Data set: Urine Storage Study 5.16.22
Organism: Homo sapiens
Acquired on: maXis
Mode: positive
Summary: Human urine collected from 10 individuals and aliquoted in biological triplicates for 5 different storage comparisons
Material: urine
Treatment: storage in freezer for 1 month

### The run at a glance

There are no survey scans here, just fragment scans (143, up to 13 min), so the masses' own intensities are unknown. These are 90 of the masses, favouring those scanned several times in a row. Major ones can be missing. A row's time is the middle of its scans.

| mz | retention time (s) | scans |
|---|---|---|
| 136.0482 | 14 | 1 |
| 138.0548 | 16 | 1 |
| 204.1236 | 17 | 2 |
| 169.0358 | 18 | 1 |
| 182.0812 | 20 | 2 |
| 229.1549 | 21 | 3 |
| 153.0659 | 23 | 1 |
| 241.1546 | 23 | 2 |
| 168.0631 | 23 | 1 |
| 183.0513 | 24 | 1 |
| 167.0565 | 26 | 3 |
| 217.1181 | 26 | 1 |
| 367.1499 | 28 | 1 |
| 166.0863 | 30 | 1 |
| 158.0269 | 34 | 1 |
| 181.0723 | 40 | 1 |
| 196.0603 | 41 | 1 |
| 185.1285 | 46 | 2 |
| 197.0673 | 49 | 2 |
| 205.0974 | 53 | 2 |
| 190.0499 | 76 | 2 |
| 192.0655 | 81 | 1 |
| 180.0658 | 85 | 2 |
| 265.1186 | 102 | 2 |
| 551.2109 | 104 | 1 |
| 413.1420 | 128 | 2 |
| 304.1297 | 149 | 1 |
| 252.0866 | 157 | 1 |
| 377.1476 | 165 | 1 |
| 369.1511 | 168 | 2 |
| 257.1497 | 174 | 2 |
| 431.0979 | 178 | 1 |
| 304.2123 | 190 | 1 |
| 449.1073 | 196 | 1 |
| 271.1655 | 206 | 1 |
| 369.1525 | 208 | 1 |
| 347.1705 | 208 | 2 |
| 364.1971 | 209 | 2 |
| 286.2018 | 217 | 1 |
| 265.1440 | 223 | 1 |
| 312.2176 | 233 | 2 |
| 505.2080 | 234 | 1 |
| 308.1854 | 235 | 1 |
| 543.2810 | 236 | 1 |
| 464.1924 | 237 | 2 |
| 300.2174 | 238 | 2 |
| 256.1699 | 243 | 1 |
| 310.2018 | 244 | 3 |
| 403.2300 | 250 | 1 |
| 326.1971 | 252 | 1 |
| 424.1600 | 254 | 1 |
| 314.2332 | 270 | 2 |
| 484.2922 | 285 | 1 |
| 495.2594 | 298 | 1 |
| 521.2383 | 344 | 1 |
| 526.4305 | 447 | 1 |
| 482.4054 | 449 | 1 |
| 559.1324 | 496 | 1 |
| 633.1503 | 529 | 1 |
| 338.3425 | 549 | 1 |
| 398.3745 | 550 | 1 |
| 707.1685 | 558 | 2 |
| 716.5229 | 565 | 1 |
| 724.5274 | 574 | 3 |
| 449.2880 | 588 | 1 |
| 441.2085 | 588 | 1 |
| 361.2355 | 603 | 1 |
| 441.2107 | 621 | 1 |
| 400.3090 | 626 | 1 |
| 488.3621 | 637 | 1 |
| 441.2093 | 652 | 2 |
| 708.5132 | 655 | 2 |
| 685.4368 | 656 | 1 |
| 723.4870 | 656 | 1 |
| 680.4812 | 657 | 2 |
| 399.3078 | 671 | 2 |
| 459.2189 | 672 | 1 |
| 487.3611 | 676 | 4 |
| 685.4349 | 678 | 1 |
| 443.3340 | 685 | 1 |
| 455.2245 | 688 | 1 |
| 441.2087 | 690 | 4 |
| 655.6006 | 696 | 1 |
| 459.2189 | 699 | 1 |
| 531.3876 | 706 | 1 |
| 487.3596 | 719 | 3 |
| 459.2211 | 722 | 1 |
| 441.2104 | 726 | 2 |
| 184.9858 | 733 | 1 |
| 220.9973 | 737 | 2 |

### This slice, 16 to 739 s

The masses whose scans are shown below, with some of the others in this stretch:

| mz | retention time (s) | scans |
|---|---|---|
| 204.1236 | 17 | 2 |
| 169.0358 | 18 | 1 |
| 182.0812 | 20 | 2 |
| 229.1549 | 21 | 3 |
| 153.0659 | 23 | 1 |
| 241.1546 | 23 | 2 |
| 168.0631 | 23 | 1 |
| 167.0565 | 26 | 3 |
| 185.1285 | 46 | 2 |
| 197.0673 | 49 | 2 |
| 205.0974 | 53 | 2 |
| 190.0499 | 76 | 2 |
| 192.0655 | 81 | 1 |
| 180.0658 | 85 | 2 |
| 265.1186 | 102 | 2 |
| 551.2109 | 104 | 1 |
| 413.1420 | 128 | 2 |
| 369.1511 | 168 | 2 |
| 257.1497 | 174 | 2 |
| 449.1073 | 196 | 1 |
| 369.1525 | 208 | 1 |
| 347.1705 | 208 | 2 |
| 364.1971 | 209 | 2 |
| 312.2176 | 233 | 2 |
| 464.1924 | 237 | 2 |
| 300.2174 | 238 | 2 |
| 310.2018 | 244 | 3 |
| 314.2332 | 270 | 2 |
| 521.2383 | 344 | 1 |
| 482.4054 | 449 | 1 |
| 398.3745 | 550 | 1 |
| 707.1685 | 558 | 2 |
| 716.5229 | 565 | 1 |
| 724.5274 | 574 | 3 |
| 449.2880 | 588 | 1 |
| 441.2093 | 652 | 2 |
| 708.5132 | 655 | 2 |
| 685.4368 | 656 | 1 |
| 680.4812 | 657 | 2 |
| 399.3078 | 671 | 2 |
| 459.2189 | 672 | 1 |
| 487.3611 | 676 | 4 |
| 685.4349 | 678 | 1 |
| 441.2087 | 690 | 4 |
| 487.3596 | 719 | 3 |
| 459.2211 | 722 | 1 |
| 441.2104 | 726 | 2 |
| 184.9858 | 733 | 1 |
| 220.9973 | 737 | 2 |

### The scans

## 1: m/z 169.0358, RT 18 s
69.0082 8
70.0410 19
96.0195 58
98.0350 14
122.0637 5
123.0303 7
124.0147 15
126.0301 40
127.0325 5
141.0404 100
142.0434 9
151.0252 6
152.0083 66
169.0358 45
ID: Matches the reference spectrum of Uric acid. Formula C5H4N4O3, ion [M+H]+, structure O=c1[nH]c(=O)c2[nH]c(=O)[nH]c2[nH]1.
Fragment ions:
69.0082 C2HN2O+
96.0195 C3H2N3O+ (C2H3NO2 lost)
98.0350 C3H4N3O+ (C2HNO2 lost)
123.0303 C4H3N4O+ (CH2O2 lost)
124.0147 C4H2N3O2+ (CH3NO lost)
126.0301 C4H4N3O2+ (HNCO lost)
141.0404 C4H5N4O2+ (CO lost)
151.0252 C5H3N4O2+ (H2O lost)
169.0358 precursor

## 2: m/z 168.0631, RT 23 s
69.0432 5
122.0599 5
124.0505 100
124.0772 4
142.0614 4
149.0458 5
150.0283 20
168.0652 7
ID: C6H11NNaO3+; most likely C6H11NO3 as [M+Na]+. No structure assigned. Estimated probability 0.91. Class: Carboxylic acids and derivatives. This ion alone may not settle the call.

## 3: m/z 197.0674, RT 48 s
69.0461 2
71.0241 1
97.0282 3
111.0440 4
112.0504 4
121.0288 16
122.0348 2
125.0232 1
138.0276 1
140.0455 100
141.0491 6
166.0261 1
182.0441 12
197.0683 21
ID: Level 2: 1,7-dimethyluric acid | C7H8N4O3 | [M+H]+ | Cn1c(=O)[nH]c2[nH]c(=O)n(C)c2c1=O.
Fragment ions:
71.0241 C2H3N2O+
97.0282 C5H5O2+
112.0504 C4H6N3O+ (C3H3NO2 lost)
140.0455 C5H6N3O2+ (C2H3NO lost)
182.0441 C6H6N4O3+•
197.0683 precursor

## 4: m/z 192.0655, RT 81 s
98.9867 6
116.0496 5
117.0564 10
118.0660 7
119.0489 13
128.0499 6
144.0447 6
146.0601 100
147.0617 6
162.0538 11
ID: C10H10NO3+; most likely C10H9NO3 as [M+H]+. No structure assigned. Estimated probability 0.99. Class: Indoles and derivatives.
Fragment ions:
116.0496 C8H6N+ (C2H4O3 lost)
118.0660 C8H8N+ (C2H2O3 lost)
119.0489 C8H7O+ (C2H3NO2 lost)
128.0499 C9H6N+ (CH2O2 + H2O lost)
144.0447 C9H6NO+ (CH4O2 lost)
146.0601 C9H8NO+ (CH2O2 lost)

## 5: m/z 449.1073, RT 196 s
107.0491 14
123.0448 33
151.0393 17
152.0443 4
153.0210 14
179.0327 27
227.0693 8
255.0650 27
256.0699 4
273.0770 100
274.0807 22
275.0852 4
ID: The ion is C21H21O11+. Estimated probability 0.99.
Fragment ions:
107.0491 C7H7O+
123.0448 C7H7O2+
151.0393 C8H7O3+
255.0650 C15H11O4+
273.0770 C15H13O5+

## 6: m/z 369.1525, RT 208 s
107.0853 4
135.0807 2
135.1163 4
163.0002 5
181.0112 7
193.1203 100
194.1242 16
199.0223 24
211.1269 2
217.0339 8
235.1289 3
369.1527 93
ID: C16H26NaO8+; most likely C16H26O8 as [M+Na]+. No structure assigned. Estimated probability 0.95.
Fragment ions:
135.1163 C10H15+
163.0002 C6H4NaO4+
181.0112 C6H6NaO5+
193.1203 C10H18NaO2+
199.0223 C6H8NaO6+
217.0339 C8H9O7+
369.1527 precursor

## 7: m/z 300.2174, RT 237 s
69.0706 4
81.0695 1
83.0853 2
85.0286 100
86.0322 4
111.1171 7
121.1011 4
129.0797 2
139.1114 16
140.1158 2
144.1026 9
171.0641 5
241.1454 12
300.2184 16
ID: The ion is C16H30NO4+. Estimated probability 1.00. Class: Fatty Acyls.
Fragment ions:
69.0706 C5H9+
85.0286 C4H5O2+
111.1171 C8H15+
121.1011 C9H13+
139.1114 C9H15O+
144.1026 C7H14NO2+
300.2184 precursor

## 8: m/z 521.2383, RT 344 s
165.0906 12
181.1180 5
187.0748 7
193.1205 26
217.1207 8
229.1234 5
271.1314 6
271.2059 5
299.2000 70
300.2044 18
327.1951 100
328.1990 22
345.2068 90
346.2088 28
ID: C27H37O10+; most likely C27H36O10 as [M+H]+. No structure assigned. Estimated probability 0.94.
Structure candidates for C27H36O10 [M+H]+, most likely first:
CCCCCc1cc(O)c2c(c1)OC(C)(C)C1CCC(C(=O)OC3OC(C(=O)O)C(O)C(O)C3O)=CC21 0.42
CCCCCc1cc(OC2OC(C(=O)O)C(O)C(O)C2O)c2c(c1)OC(C)(C)C1CCC(C(=O)O)=CC21 0.05
other 0.53
Fragment ions:
165.0906 C10H13O2+
187.0748 C12H11O2+
229.1234 C15H17O2+
271.2059 C19H27O+
299.2000 C20H27O2+
327.1951 C21H27O3+
345.2068 C21H29O4+

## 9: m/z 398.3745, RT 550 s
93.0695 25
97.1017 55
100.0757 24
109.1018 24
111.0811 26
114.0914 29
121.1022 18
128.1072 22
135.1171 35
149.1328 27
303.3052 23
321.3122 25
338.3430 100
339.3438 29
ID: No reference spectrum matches. Tentative formulas, best first: C23H48N3O2+, score 0.27. Low-mass fragments fit 149.1328 C11H17+, 135.1171 C10H15+, 128.1072 C7H14NO+, 114.0914 C6H12NO+, 111.0811 C7H11O+, 109.1018 C8H13+, 100.0757 C5H10NO+, 97.1017 C7H13+, 93.0695 C7H9+.

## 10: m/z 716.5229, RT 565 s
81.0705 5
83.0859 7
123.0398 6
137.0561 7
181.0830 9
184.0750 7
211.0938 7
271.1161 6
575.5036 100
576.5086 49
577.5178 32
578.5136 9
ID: The ion is C39H75NO8P+. Estimated probability 1.00. Class: Glycerophospholipids.
Fragment ions:
81.0705 C6H9+
83.0859 C6H11+
184.0750 C12H10NO+
575.5036 C37H67O4+
577.5178 C37H69O4+

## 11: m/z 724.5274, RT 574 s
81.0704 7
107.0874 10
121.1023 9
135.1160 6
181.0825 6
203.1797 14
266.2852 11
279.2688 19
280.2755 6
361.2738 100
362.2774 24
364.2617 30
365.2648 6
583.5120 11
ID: Tentatively the lipid PE O-36:5 (C41H74NO7P, [M+H]+). Estimated probability 0.53.
Fragment ions:
81.0704 C6H9+
135.1160 C10H15+
203.1797 C15H23+
266.2852 C18H36N+
279.2688 C19H35O+
361.2738 C23H37O3+
364.2617 C18H39NO4P+

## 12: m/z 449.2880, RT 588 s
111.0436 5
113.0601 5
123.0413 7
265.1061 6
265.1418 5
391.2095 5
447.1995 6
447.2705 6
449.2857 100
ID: Tentative composition C24H42NaO6+. Estimated probability 0.66.
Fragment ions:
111.0436 C6H7O2+
113.0601 C6H9O2+
123.0413 C5H8NaO2+
265.1418 C13H22NaO4+
391.2095 C20H32NaO6+ (C4H10 lost)
449.2857 precursor

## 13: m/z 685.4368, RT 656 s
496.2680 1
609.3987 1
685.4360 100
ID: Tentative composition C42H63NaO4P+. This ion alone may not settle the call.

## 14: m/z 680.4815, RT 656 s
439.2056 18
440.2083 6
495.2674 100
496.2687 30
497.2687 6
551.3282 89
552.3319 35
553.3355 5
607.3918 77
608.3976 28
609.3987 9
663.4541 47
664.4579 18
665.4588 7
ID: Likely Tris(2,4-di-tert-butylphenyl)phosphate, CC(C)(C)c1ccc(OP(=O)(Oc2ccc(C(C)(C)C)cc2C(C)(C)C)Oc2ccc(C(C)(C)C)cc2C(C)(C)C)c(C(C)(C)C)c1 (C42H63O4P, [M+NH4]+). Estimated probability 0.80.
Structure candidates for C42H63O4P [M+NH4]+, most likely first:
Tris(2,4-di-tert-butylphenyl)phosphate, CC(C)(C)c1ccc(OP(=O)(Oc2ccc(C(C)(C)C)cc2C(C)(C)C)Oc2ccc(C(C)(C)C)cc2C(C)(C)C)c(C(C)(C)C)c1 0.80
other 0.20
Fragment ions:
495.2674 C30H40O4P+
551.3282 C34H48O4P+
607.3918 C38H56O4P+ (C4H11N lost)
663.4541 C42H64O4P+ (NH3 lost)

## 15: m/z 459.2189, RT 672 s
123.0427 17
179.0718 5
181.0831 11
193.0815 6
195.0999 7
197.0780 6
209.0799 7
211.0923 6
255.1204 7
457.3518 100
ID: Probably not a sample metabolite as such: magnesium adduct ion, MgC16H38N3O8Cl+. A better scan would help confirm this. Estimated probability 0.74.

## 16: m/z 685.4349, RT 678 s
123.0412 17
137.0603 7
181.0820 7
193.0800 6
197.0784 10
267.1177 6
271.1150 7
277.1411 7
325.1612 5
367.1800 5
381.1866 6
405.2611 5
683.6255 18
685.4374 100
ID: Reads as siloxane background ion. A better scan would help confirm this. Estimated probability 0.88.

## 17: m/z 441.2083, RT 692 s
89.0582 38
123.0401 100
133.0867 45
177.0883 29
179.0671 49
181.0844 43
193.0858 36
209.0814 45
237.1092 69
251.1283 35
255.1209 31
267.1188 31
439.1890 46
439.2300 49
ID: C20H34NaO9+; most likely C20H34O9 as [M+Na]+. No structure assigned. A better scan would help confirm this. Estimated probability 0.73.
Fragment ions:
133.0867 C6H13O3+
177.0883 C9H14NaO2+
179.0671 C8H12NaO3+
181.0844 C8H14NaO3+
193.0858 C11H13O3+
209.0814 C11H13O4+
237.1092 C11H18NaO4+
251.1283 C14H19O4+
255.1209 C11H20NaO5+

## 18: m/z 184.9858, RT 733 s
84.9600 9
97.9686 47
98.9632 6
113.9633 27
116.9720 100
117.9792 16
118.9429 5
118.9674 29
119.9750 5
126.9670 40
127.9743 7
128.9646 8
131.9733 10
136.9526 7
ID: Reads as inorganic or metal-containing ion. Estimated probability 0.80.

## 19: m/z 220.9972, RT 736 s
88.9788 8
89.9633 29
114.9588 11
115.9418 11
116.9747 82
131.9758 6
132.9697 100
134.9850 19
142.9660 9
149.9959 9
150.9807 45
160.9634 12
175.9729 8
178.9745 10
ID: Reads as inorganic or metal-containing ion. Estimated probability 0.80.

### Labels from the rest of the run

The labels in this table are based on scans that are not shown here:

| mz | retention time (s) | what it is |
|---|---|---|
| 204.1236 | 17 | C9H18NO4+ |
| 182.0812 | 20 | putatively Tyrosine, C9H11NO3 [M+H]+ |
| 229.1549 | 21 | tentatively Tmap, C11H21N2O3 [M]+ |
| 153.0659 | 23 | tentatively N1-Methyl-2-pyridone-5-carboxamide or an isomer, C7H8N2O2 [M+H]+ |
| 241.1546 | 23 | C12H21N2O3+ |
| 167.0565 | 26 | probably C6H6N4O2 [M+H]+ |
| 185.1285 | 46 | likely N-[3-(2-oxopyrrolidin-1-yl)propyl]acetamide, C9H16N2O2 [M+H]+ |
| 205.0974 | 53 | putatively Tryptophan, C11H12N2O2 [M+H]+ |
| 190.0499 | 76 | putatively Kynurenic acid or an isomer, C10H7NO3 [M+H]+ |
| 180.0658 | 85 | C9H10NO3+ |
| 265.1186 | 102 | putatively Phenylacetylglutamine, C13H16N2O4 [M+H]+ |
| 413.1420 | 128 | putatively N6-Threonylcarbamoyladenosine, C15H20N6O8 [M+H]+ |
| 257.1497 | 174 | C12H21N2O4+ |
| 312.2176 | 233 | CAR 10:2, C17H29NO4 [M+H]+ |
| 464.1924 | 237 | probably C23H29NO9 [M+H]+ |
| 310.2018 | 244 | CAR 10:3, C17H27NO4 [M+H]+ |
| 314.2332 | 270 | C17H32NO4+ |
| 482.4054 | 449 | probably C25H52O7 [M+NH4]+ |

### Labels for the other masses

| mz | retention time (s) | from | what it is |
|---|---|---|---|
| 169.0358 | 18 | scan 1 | putatively Uric acid, C5H4N4O3 [M+H]+ |
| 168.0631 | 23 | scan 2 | probably C6H11NO3 [M+Na]+ |
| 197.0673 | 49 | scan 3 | putatively 1,7-dimethyluric acid, C7H8N4O3 [M+H]+ |
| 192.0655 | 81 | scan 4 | probably C10H9NO3 [M+H]+ |
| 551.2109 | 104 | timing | probably [2M+Na]+ of the molecule that gives 265.1186 (putatively Phenylacetylglutamine) |
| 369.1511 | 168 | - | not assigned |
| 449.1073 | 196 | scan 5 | C21H21O11+ |
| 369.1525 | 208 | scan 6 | probably C16H26O8 [M+Na]+ |
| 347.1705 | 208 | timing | probably [M+H]+ of the molecule that gives 369.1525 (C16H26O8) |
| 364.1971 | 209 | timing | probably [M+NH4]+ of the molecule that gives 369.1525 (C16H26O8) |
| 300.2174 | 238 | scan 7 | C16H30NO4+ |
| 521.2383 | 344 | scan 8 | probably C27H36O10 [M+H]+ |
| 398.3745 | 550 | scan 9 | not assigned |
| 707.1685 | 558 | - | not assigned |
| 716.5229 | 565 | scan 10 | C39H75NO8P+ |
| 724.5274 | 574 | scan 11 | tentatively PE O-36:5, C41H74NO7P [M+H]+ |
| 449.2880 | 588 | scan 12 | tentatively C24H42NaO6+ |
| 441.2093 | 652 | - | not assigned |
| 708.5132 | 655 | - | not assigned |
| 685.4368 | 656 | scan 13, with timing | probably [M+Na]+ of the molecule that gives 680.4812 (likely Tris(2,4-di-tert-butylphenyl)phosphate), usually a lab contaminant |
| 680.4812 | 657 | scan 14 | likely Tris(2,4-di-tert-butylphenyl)phosphate, C42H63O4P [M+NH4]+, usually a lab contaminant |
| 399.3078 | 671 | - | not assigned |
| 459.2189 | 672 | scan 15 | probably a magnesium adduct ion |
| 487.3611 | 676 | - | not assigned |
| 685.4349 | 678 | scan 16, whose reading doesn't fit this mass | not assigned |
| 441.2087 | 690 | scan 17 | probably C20H34O9 [M+Na]+ |
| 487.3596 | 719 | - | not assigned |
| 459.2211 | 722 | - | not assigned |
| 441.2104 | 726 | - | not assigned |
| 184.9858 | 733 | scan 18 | probably an inorganic or metal-containing ion |
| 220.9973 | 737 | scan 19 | probably an inorganic or metal-containing ion |

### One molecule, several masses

- At 102 s, 2 masses probably come from one molecule, putatively Phenylacetylglutamine (C13H16N2O4): 265.1186 [M+H]+ and 551.2109 [2M+Na]+.
- At 208 s, 3 masses probably come from one molecule, C16H26O8: 369.1525 [M+Na]+, 347.1705 [M+H]+ and 364.1971 [M+NH4]+.
- At 657 s, 2 masses probably come from one molecule, likely Tris(2,4-di-tert-butylphenyl)phosphate (C42H63O4P), usually a lab contaminant: 680.4812 [M+NH4]+ and 685.4368 [M+Na]+.